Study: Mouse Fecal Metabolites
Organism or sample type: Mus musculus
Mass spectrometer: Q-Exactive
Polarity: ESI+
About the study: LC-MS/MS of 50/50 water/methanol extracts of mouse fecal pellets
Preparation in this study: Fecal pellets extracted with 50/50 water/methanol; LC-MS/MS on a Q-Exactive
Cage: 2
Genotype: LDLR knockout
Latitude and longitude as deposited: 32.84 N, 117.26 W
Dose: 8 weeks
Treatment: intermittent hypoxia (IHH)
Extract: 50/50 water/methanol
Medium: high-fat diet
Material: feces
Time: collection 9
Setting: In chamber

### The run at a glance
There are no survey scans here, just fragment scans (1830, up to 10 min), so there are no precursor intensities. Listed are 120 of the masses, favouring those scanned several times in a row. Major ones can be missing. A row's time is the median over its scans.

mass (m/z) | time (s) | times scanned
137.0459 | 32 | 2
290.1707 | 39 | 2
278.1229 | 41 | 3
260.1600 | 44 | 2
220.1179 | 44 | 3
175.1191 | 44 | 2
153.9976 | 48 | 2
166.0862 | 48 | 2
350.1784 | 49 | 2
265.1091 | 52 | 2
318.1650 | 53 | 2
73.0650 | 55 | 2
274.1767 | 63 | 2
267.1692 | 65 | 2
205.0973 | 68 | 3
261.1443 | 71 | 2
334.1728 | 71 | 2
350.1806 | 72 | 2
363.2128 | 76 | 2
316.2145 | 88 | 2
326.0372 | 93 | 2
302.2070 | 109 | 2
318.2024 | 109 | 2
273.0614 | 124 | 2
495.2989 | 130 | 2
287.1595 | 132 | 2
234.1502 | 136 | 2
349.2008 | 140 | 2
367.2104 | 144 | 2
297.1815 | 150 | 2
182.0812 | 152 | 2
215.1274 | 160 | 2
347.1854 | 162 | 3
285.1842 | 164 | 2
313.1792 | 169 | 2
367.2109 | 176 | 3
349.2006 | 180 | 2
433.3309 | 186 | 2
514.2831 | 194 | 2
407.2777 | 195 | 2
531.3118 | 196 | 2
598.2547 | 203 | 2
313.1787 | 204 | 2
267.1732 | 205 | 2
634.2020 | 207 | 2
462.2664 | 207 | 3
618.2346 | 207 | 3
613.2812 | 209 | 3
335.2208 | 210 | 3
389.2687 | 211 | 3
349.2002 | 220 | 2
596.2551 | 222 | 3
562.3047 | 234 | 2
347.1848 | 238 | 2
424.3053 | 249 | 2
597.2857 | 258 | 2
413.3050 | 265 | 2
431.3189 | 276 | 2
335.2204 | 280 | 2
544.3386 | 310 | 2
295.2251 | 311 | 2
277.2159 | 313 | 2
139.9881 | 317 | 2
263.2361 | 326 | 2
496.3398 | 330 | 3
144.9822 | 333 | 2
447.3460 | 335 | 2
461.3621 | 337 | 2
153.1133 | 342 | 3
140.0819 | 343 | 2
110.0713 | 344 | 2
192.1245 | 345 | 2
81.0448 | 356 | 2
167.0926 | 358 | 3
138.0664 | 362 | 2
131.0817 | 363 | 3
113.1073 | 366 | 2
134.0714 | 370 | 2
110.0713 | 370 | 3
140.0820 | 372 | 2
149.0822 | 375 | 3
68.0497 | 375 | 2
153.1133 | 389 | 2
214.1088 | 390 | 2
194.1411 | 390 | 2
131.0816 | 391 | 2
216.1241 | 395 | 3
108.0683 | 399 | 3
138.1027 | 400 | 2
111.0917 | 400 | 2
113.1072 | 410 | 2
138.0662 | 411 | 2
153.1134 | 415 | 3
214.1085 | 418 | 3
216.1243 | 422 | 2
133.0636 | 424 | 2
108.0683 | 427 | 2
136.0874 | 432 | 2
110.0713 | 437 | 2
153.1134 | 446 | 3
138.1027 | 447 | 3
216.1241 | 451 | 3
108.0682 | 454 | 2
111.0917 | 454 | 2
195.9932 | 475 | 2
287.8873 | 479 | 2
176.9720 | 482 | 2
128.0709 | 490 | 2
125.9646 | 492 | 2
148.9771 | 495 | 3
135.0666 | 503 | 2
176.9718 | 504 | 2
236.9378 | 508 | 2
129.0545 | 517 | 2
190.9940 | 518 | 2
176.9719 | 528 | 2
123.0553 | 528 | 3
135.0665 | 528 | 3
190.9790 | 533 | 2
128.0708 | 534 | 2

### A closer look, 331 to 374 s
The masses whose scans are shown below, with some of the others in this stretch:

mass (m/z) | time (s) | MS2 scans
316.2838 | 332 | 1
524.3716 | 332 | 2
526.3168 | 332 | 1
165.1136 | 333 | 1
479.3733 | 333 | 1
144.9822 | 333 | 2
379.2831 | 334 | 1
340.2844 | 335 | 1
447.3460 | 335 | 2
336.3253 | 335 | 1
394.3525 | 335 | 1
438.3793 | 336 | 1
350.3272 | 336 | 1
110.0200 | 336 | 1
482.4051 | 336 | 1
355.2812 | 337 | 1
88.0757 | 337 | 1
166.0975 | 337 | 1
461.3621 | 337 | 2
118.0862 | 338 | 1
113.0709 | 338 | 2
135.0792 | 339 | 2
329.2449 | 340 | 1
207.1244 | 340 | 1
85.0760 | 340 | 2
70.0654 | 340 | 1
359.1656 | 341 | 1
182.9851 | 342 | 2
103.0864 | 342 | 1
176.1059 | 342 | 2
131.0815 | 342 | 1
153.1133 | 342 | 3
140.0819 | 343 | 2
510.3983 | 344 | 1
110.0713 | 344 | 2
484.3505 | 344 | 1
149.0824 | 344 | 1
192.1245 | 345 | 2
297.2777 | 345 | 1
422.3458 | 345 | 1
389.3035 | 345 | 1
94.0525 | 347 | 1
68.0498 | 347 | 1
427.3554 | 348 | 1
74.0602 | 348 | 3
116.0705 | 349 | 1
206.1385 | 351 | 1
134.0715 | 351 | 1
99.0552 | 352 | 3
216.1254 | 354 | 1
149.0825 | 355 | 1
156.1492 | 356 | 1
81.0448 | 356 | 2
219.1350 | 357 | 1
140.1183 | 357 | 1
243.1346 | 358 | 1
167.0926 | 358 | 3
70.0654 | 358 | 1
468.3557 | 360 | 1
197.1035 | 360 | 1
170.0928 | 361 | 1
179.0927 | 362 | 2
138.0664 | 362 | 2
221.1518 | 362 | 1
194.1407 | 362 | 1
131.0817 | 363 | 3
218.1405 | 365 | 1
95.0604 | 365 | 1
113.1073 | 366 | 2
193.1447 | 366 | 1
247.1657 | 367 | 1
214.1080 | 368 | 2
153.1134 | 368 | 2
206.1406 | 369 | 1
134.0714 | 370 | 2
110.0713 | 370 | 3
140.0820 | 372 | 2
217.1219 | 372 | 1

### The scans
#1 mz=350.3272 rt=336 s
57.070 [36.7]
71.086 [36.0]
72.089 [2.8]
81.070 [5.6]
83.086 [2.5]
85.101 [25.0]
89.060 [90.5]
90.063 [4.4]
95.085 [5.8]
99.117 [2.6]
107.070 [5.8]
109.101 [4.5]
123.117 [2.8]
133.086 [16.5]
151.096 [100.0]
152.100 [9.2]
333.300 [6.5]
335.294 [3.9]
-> Tentatively 2-[2-(2-tridecoxyethoxy)ethoxy]ethanol, CCCCCCCCCCCCCOCCOCCOCCO or a related isomer (C19H40O4, [M+NH4]+). Likely class: Organooxygen compounds.

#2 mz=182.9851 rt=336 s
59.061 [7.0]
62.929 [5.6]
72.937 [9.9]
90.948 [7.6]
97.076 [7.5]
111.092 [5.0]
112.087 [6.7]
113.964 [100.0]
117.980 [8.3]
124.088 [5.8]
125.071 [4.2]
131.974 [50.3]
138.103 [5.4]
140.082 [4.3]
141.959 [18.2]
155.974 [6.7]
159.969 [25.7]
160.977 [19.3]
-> Likely inorganic or metal-containing ion.

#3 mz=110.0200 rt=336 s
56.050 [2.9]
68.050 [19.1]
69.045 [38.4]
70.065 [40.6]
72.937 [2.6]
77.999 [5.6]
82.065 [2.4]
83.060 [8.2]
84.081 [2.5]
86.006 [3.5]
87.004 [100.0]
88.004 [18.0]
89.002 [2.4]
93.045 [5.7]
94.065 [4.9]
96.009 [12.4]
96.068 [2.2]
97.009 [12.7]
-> Likely inorganic or metal-containing ion. A better scan would help confirm this.

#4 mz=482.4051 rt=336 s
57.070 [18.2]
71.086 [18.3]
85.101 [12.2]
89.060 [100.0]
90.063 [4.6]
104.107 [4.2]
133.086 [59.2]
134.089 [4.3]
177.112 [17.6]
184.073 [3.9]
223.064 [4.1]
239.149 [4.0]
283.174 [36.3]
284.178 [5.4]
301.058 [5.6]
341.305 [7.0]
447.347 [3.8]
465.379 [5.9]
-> Likely formula C25H52O7 ([M+NH4]+, ion C25H56NO7+). Likely class: Organooxygen compounds.
Structure candidates for C25H52O7 [M+NH4]+, most likely first:
  CCCCCCCCCCCCCOCCOCCOCCOCCOCCOCCO, p=0.28
  CCCCCCCCCCCC(C)OCCOCCOCCOCCOCCOCCO (in silico), p=0.06
  not listed, p=0.66

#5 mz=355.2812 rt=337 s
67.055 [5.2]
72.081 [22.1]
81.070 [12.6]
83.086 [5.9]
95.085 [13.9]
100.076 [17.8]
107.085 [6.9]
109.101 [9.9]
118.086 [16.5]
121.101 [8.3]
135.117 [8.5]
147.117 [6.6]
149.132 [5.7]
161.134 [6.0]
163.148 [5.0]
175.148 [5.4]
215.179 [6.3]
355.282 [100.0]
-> Elutes with scan 1, and together they fit one molecule, C19H40O4, as [M+NH4]+ there and [M+Na]+ here. Without that clue: Ion formula probably C21H39O4+. A better scan would help confirm this.

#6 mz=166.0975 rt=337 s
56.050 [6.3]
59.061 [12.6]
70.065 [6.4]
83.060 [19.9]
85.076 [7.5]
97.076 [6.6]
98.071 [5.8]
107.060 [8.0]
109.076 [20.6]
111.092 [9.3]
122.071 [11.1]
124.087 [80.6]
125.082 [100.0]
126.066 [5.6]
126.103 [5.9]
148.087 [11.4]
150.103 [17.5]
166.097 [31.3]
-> Likely formula C8H11N3O ([M+H]+, ion C8H12N3O+). A better scan would help confirm this.
Structure candidates for C8H11N3O [M+H]+, most likely first:
  N-(2,5-dimethylpyrimidin-4-yl)acetamide, CC(=O)Nc1nc(C)ncc1C (in silico), p=0.08
  CC(=O)Nc1cnc(C)nc1C (in silico), p=0.04
  CC(=O)Nc1nc(C)cnc1C (in silico), p=0.03
  not listed, p=0.85

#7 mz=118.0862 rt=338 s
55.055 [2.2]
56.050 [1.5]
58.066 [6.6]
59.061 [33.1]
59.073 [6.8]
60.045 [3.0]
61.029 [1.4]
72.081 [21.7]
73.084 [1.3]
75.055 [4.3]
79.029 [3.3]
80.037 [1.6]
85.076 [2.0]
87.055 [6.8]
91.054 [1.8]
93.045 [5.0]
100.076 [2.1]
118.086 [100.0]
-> Ion formula C5H12NO2+; adduct and structure open.

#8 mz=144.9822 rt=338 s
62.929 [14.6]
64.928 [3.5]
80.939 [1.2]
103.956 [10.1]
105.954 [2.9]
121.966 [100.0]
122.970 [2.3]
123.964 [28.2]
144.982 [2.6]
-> Likely inorganic or metal-containing ion.

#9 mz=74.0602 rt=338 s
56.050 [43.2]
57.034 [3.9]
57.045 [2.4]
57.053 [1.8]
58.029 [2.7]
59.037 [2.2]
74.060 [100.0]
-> Likely formula C3H7NO ([M+H]+, ion C3H8NO+).
Structure candidates for C3H7NO [M+H]+, most likely first:
  Aminoacetone, CC(=O)CN, p=0.42
  Acetone oxime, CC(C)=NO, p=0.06
  N-Methylacetamide, CNC(C)=O, p=0.03
  3-Aminopropanal, NCCC=O, p=0.03
  not listed, p=0.46

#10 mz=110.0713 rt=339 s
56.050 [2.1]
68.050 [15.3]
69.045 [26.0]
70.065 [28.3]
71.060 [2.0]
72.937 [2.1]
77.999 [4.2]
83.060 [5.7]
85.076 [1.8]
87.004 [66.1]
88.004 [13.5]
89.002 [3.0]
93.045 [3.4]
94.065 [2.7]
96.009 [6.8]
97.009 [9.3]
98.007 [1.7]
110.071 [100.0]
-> Ion formula C5H8N3+; adduct and structure open.

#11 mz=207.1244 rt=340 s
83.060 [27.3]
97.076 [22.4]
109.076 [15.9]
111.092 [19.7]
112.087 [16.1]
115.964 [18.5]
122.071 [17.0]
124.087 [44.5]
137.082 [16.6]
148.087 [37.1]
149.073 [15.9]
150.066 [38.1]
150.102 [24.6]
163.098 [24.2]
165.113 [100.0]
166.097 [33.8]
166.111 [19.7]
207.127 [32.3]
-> Ion formula probably C10H15N4O+.

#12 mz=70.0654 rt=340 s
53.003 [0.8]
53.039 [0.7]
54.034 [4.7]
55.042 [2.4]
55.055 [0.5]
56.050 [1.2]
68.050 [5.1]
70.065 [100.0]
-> Likely formula C4H7N ([M+H]+, ion C4H8N+).
Structure candidates for C4H7N [M+H]+, most likely first:
  1-Pyrroline, C1=NCCC1, p=0.15
  2-methylcyclopropan-1-imine, CC1CC1=N, p=0.04
  not listed, p=0.81

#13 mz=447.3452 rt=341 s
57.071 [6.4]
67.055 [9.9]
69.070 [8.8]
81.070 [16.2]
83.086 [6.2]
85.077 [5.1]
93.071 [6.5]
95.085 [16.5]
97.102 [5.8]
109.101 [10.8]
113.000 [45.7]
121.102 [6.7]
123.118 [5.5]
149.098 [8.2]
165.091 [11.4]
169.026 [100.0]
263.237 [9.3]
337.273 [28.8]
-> Ion formula probably C28H47O4+. A better scan would help confirm this. Much of the strong signal is not assigned to this ion.

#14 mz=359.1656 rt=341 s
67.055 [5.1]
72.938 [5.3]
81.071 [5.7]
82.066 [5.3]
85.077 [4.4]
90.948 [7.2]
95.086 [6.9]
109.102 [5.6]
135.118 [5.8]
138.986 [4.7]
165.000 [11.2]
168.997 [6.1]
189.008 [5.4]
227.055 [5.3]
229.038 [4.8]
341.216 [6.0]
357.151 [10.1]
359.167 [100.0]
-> Likely metal adduct ion.

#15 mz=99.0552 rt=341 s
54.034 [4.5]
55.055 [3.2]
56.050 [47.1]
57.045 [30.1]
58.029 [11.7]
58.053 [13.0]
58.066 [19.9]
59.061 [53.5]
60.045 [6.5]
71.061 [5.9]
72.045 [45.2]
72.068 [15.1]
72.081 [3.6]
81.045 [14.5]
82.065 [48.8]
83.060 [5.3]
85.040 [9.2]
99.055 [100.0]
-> Likely formula C4H6N2O ([M+H]+, ion C4H7N2O+).

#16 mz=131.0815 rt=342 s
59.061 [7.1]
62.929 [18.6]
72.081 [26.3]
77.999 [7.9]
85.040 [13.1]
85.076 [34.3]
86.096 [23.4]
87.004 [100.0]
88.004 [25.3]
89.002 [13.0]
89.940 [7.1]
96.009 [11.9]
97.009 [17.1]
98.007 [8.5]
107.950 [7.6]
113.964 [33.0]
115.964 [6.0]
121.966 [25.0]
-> Ion formula probably C5H11N2O2+. Much of the strong signal is not assigned to this ion.

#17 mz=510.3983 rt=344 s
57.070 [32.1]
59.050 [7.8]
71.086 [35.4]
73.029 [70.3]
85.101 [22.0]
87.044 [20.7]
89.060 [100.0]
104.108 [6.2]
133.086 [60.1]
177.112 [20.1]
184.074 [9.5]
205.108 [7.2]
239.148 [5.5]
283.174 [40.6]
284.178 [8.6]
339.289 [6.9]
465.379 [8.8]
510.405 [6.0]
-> Likely formula C26H52O8 ([M+NH4]+, ion C26H56NO8+).

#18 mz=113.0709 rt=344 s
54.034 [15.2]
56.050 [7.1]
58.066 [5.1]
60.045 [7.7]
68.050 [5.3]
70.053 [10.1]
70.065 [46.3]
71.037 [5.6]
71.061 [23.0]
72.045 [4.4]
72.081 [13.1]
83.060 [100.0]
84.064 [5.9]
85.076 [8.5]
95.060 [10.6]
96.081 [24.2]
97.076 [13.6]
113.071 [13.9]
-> Likely formula C5H8N2O ([M+H]+, ion C5H9N2O+).

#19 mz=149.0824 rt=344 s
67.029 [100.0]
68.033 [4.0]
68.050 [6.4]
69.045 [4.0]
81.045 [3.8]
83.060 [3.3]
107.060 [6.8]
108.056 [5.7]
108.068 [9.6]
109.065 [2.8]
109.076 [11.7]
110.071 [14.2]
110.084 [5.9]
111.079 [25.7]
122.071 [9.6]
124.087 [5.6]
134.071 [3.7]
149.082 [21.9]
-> Likely formula C7H8N4 ([M+H]+, ion C7H9N4+).
Structure candidates for C7H8N4 [M+H]+, most likely first:
  (2,6-dimethylpyrimidin-4-yl)cyanamide, Cc1cc(NC#N)nc(C)n1, p=0.40
  (4,6-Dimethylpyrimidin-2-yl)cyanamide, Cc1cc(C)nc(NC#N)n1, p=0.14
  5,7-dimethyl-[1,2,4]triazolo[1,5-a]pyrimidine, Cc1cc(C)n2ncnc2n1, p=0.10
  not listed, p=0.36

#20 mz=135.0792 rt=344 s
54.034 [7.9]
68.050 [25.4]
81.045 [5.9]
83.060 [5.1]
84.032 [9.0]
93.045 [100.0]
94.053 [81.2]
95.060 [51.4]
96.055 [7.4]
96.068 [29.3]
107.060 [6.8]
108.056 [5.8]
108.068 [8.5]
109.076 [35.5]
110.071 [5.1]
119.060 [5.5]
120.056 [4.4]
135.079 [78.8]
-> By mass alone: 107.060 C6H7N2+, 95.060 C5H7N2+, 93.045 C5H5N2+, 81.045 C4H5N2+, 68.050 C4H6N+.

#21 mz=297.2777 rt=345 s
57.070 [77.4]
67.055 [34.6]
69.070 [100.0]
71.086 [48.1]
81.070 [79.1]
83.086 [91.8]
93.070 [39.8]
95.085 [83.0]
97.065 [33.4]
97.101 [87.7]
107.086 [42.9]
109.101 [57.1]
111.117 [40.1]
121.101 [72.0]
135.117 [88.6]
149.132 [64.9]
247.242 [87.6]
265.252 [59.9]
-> A weak lead: FA 18:1 methyl ester, C19H36O2, [M+H]+.

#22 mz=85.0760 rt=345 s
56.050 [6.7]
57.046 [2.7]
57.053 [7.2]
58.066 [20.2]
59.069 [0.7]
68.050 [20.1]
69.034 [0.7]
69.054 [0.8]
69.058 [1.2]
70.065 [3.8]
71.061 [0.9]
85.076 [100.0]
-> Likely formula C4H8N2 ([M+H]+, ion C4H9N2+).

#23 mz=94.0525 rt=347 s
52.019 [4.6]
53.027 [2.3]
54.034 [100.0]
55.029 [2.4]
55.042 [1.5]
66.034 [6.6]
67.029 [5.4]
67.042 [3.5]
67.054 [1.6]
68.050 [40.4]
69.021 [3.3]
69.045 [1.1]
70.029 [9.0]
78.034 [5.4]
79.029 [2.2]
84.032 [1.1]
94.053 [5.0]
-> By mass alone: 78.034 C5H4N+, 67.029 C3H3N2+, 66.034 C4H4N+, 54.034 C3H4N+.

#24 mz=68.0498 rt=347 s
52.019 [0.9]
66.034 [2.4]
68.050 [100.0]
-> Likely formula C4H5N ([M+H]+, ion C4H6N+).

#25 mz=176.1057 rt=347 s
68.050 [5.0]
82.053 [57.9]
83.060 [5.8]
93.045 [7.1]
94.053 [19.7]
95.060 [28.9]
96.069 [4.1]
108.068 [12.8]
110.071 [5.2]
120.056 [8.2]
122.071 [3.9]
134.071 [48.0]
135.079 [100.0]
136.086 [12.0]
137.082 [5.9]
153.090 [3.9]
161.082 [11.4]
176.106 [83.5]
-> Ion formula probably C11H14NO+. The call may need more than this one scan.

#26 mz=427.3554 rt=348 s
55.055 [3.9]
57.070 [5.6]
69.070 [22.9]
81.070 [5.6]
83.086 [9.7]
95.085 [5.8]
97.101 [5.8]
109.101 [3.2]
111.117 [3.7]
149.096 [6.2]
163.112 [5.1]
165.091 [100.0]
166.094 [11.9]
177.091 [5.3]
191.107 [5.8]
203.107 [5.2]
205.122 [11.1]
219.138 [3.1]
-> Likely formula C29H46O2 ([M+H]+, ion C29H47O2+). Likely class: Prenol lipids.
Structure candidates for C29H46O2 [M+H]+, most likely first:
  CC(C)=CCCC(C)=CCCC(C)CCCC1(C)CCc2c(C)c(O)c(C)c(C)c2O1, p=0.49
  not listed, p=0.51

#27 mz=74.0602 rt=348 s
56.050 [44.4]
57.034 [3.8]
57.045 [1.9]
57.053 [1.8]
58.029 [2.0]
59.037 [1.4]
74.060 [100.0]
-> Likely formula C3H7NO ([M+H]+, ion C3H8NO+).
Structure candidates for C3H7NO [M+H]+, most likely first:
  Aminoacetone, CC(=O)CN, p=0.42
  Acetone oxime, CC(C)=NO, p=0.06
  N-Methylacetamide, CNC(C)=O, p=0.03
  3-Aminopropanal, NCCC=O, p=0.03
  not listed, p=0.46

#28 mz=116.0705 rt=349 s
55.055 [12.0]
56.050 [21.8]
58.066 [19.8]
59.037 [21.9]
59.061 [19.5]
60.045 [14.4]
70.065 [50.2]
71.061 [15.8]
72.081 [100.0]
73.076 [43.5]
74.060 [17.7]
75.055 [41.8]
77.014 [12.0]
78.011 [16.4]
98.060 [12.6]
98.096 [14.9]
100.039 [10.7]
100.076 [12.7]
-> Tentatively Proline, O=C(O)C1CCCN1 (C5H9NO2, [M+H]+).
Structure candidates for C5H9NO2 [M+H]+, most likely first:
  Proline, O=C(O)C1CCCN1, p=0.70
  2-(prop-1-enylamino)acetic acid, CC=CNCC(=O)O, p=0.05
  not listed, p=0.25

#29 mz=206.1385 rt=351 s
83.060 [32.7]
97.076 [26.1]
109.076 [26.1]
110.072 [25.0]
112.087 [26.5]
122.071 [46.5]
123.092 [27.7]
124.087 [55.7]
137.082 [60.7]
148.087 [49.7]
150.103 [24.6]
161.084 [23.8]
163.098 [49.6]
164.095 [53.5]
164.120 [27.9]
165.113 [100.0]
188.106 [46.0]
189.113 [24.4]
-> Tentative formulas, best first: C10H16N5+ 0.24. By mass alone: 123.092 C7H11N2+, 109.076 C6H9N2+, 97.076 C5H9N2+, 83.060 C4H7N2+.

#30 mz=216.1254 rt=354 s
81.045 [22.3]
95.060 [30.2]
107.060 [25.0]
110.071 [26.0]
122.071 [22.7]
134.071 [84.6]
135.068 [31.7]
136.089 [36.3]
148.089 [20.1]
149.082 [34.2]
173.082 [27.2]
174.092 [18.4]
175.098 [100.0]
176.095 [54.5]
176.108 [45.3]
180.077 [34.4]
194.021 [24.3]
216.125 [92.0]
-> Ion formula probably C11H14N5+. A better scan would help confirm this.

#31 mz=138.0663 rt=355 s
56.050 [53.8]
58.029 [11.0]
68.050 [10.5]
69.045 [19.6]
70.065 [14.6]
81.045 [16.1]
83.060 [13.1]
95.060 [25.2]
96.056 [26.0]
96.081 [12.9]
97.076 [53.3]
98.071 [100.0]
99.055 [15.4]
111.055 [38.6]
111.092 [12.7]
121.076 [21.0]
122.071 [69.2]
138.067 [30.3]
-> Ion formula probably C6H8N3O+.

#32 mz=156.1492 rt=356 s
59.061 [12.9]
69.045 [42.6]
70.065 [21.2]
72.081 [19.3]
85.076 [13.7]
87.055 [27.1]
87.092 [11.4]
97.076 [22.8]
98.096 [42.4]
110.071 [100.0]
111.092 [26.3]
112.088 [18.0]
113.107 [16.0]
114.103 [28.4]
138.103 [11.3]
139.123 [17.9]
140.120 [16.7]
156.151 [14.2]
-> Likely formula C8H17N3 ([M+H]+, ion C8H18N3+).

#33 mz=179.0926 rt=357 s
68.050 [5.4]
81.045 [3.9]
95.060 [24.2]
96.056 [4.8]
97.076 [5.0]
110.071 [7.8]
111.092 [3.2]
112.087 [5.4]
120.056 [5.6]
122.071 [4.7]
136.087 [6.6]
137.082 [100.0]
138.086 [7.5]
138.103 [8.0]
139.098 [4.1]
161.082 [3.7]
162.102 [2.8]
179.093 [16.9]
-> Likely formula C8H10N4O ([M+H]+, ion C8H11N4O+).

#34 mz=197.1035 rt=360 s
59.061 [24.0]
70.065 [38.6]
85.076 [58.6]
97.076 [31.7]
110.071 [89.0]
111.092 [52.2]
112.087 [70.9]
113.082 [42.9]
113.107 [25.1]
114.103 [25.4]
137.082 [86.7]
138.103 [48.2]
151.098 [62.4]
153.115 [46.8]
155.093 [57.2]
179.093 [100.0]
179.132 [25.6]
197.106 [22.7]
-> Ion formula probably C8H13N4O2+.

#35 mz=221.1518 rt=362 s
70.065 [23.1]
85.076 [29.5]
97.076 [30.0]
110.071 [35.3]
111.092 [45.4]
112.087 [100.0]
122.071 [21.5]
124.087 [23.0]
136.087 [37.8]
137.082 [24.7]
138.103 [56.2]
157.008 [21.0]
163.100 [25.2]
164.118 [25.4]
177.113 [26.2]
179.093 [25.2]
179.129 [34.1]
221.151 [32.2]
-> Likely formula C10H16N6 ([M+H]+, ion C10H17N6+).

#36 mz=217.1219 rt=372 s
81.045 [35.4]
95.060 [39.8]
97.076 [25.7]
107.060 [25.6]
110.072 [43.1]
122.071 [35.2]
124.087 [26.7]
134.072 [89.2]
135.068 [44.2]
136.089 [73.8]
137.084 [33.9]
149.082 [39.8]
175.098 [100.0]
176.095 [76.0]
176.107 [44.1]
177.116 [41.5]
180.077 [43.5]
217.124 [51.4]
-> By mass alone: 97.076 C5H9N2+, 95.060 C5H7N2+, 81.045 C4H5N2+.

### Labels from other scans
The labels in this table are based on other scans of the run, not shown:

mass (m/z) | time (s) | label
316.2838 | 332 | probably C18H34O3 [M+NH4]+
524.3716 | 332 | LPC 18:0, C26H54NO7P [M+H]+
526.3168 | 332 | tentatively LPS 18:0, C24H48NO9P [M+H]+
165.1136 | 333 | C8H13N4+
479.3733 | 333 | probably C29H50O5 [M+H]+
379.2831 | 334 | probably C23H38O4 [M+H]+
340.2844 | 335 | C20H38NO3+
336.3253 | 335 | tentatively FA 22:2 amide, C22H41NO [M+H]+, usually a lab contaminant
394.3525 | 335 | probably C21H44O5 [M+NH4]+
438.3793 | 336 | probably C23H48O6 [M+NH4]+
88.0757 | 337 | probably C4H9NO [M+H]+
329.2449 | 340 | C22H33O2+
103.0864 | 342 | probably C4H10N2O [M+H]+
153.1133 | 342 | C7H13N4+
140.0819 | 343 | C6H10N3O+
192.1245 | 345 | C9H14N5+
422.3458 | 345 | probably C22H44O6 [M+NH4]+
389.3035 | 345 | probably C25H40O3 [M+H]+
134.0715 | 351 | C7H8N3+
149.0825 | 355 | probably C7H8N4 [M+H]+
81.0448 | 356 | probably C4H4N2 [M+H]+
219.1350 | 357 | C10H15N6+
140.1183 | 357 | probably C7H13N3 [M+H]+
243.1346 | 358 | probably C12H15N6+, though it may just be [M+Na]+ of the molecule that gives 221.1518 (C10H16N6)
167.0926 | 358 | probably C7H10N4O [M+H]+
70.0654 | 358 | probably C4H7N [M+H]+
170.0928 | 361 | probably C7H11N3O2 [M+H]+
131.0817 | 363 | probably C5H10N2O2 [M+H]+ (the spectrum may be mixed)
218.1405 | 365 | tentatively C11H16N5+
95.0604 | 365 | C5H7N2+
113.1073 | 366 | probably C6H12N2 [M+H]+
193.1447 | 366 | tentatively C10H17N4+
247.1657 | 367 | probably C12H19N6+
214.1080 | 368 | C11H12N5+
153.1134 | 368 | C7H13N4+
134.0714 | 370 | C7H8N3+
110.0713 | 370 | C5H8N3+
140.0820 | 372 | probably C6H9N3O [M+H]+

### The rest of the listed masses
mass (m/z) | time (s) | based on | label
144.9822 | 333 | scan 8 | probably an inorganic or metal-containing ion
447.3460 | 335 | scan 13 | tentatively C28H47O4+ (the spectrum may be mixed)
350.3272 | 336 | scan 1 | tentatively 2-[2-(2-tridecoxyethoxy)ethoxy]ethanol or an isomer, C19H40O4 [M+NH4]+, usually a lab contaminant
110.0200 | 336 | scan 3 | probably an inorganic or metal-containing ion
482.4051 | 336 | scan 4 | probably C25H52O7 [M+NH4]+
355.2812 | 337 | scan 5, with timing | tentatively C21H39O4+, though it may just be [M+Na]+ of the molecule that gives 350.3272 (tentatively 2-[2-(2-tridecoxyethoxy)ethoxy]ethanol or an isomer), usually a lab contaminant
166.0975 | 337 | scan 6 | probably C8H11N3O [M+H]+
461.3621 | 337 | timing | probably [M+H-H2O]+ of the molecule that gives 479.3733 (C29H50O5)
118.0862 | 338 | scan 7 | probably C5H12NO2+
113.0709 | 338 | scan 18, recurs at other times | probably C5H8N2O [M+H]+ (perhaps background, or a peak's tail)
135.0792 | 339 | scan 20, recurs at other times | unlabelled (perhaps background, or a peak's tail)
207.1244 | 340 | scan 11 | tentatively C10H15N4O+
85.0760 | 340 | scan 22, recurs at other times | probably C4H8N2 [M+H]+ (perhaps background, or a peak's tail)
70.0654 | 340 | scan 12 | probably C4H7N [M+H]+
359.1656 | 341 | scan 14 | probably a metal adduct ion
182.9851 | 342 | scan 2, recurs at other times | probably an inorganic or metal-containing ion (perhaps background, or a peak's tail)
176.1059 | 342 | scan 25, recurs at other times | tentatively C11H14NO+ (perhaps background, or a peak's tail)
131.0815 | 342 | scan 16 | tentatively C5H11N2O2+ (the spectrum may be mixed)
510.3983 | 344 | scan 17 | probably C26H52O8 [M+NH4]+
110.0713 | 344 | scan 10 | probably C5H8N3+
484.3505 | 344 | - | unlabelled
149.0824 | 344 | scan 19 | probably C7H8N4 [M+H]+
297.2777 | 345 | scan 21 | tentatively FA 18:1 methyl ester, C19H36O2 [M+H]+
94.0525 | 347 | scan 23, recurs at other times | unlabelled (perhaps background, or a peak's tail)
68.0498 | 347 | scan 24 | probably C4H5N [M+H]+
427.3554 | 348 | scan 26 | probably C29H46O2 [M+H]+
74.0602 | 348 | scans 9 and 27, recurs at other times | probably C3H7NO [M+H]+ (perhaps background, or a peak's tail)
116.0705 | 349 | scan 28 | tentatively Proline, C5H9NO2 [M+H]+
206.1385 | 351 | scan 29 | unlabelled
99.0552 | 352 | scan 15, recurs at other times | probably C4H6N2O [M+H]+ (perhaps background, or a peak's tail)
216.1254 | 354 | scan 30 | tentatively C11H14N5+
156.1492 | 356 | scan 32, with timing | probably [2M+NH4]+ of the molecule that gives 70.0654 (C4H7N)
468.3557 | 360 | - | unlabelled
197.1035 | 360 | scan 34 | tentatively C8H13N4O2+
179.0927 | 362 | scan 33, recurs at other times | probably C8H10N4O [M+H]+ (perhaps background, or a peak's tail)
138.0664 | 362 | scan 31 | tentatively C6H8N3O+
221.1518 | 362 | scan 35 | probably C10H16N6 [M+H]+
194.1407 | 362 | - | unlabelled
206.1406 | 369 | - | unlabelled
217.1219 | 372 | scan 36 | unlabelled

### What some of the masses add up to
- At 333 s, 2 masses probably come from one molecule, C29H50O5: 479.3733 [M+H]+ and 461.3621 [M+H-H2O]+.
- At 358 s, 2 masses probably come from one molecule, C4H7N: 70.0654 [M+H]+ and 156.1492 [2M+NH4]+.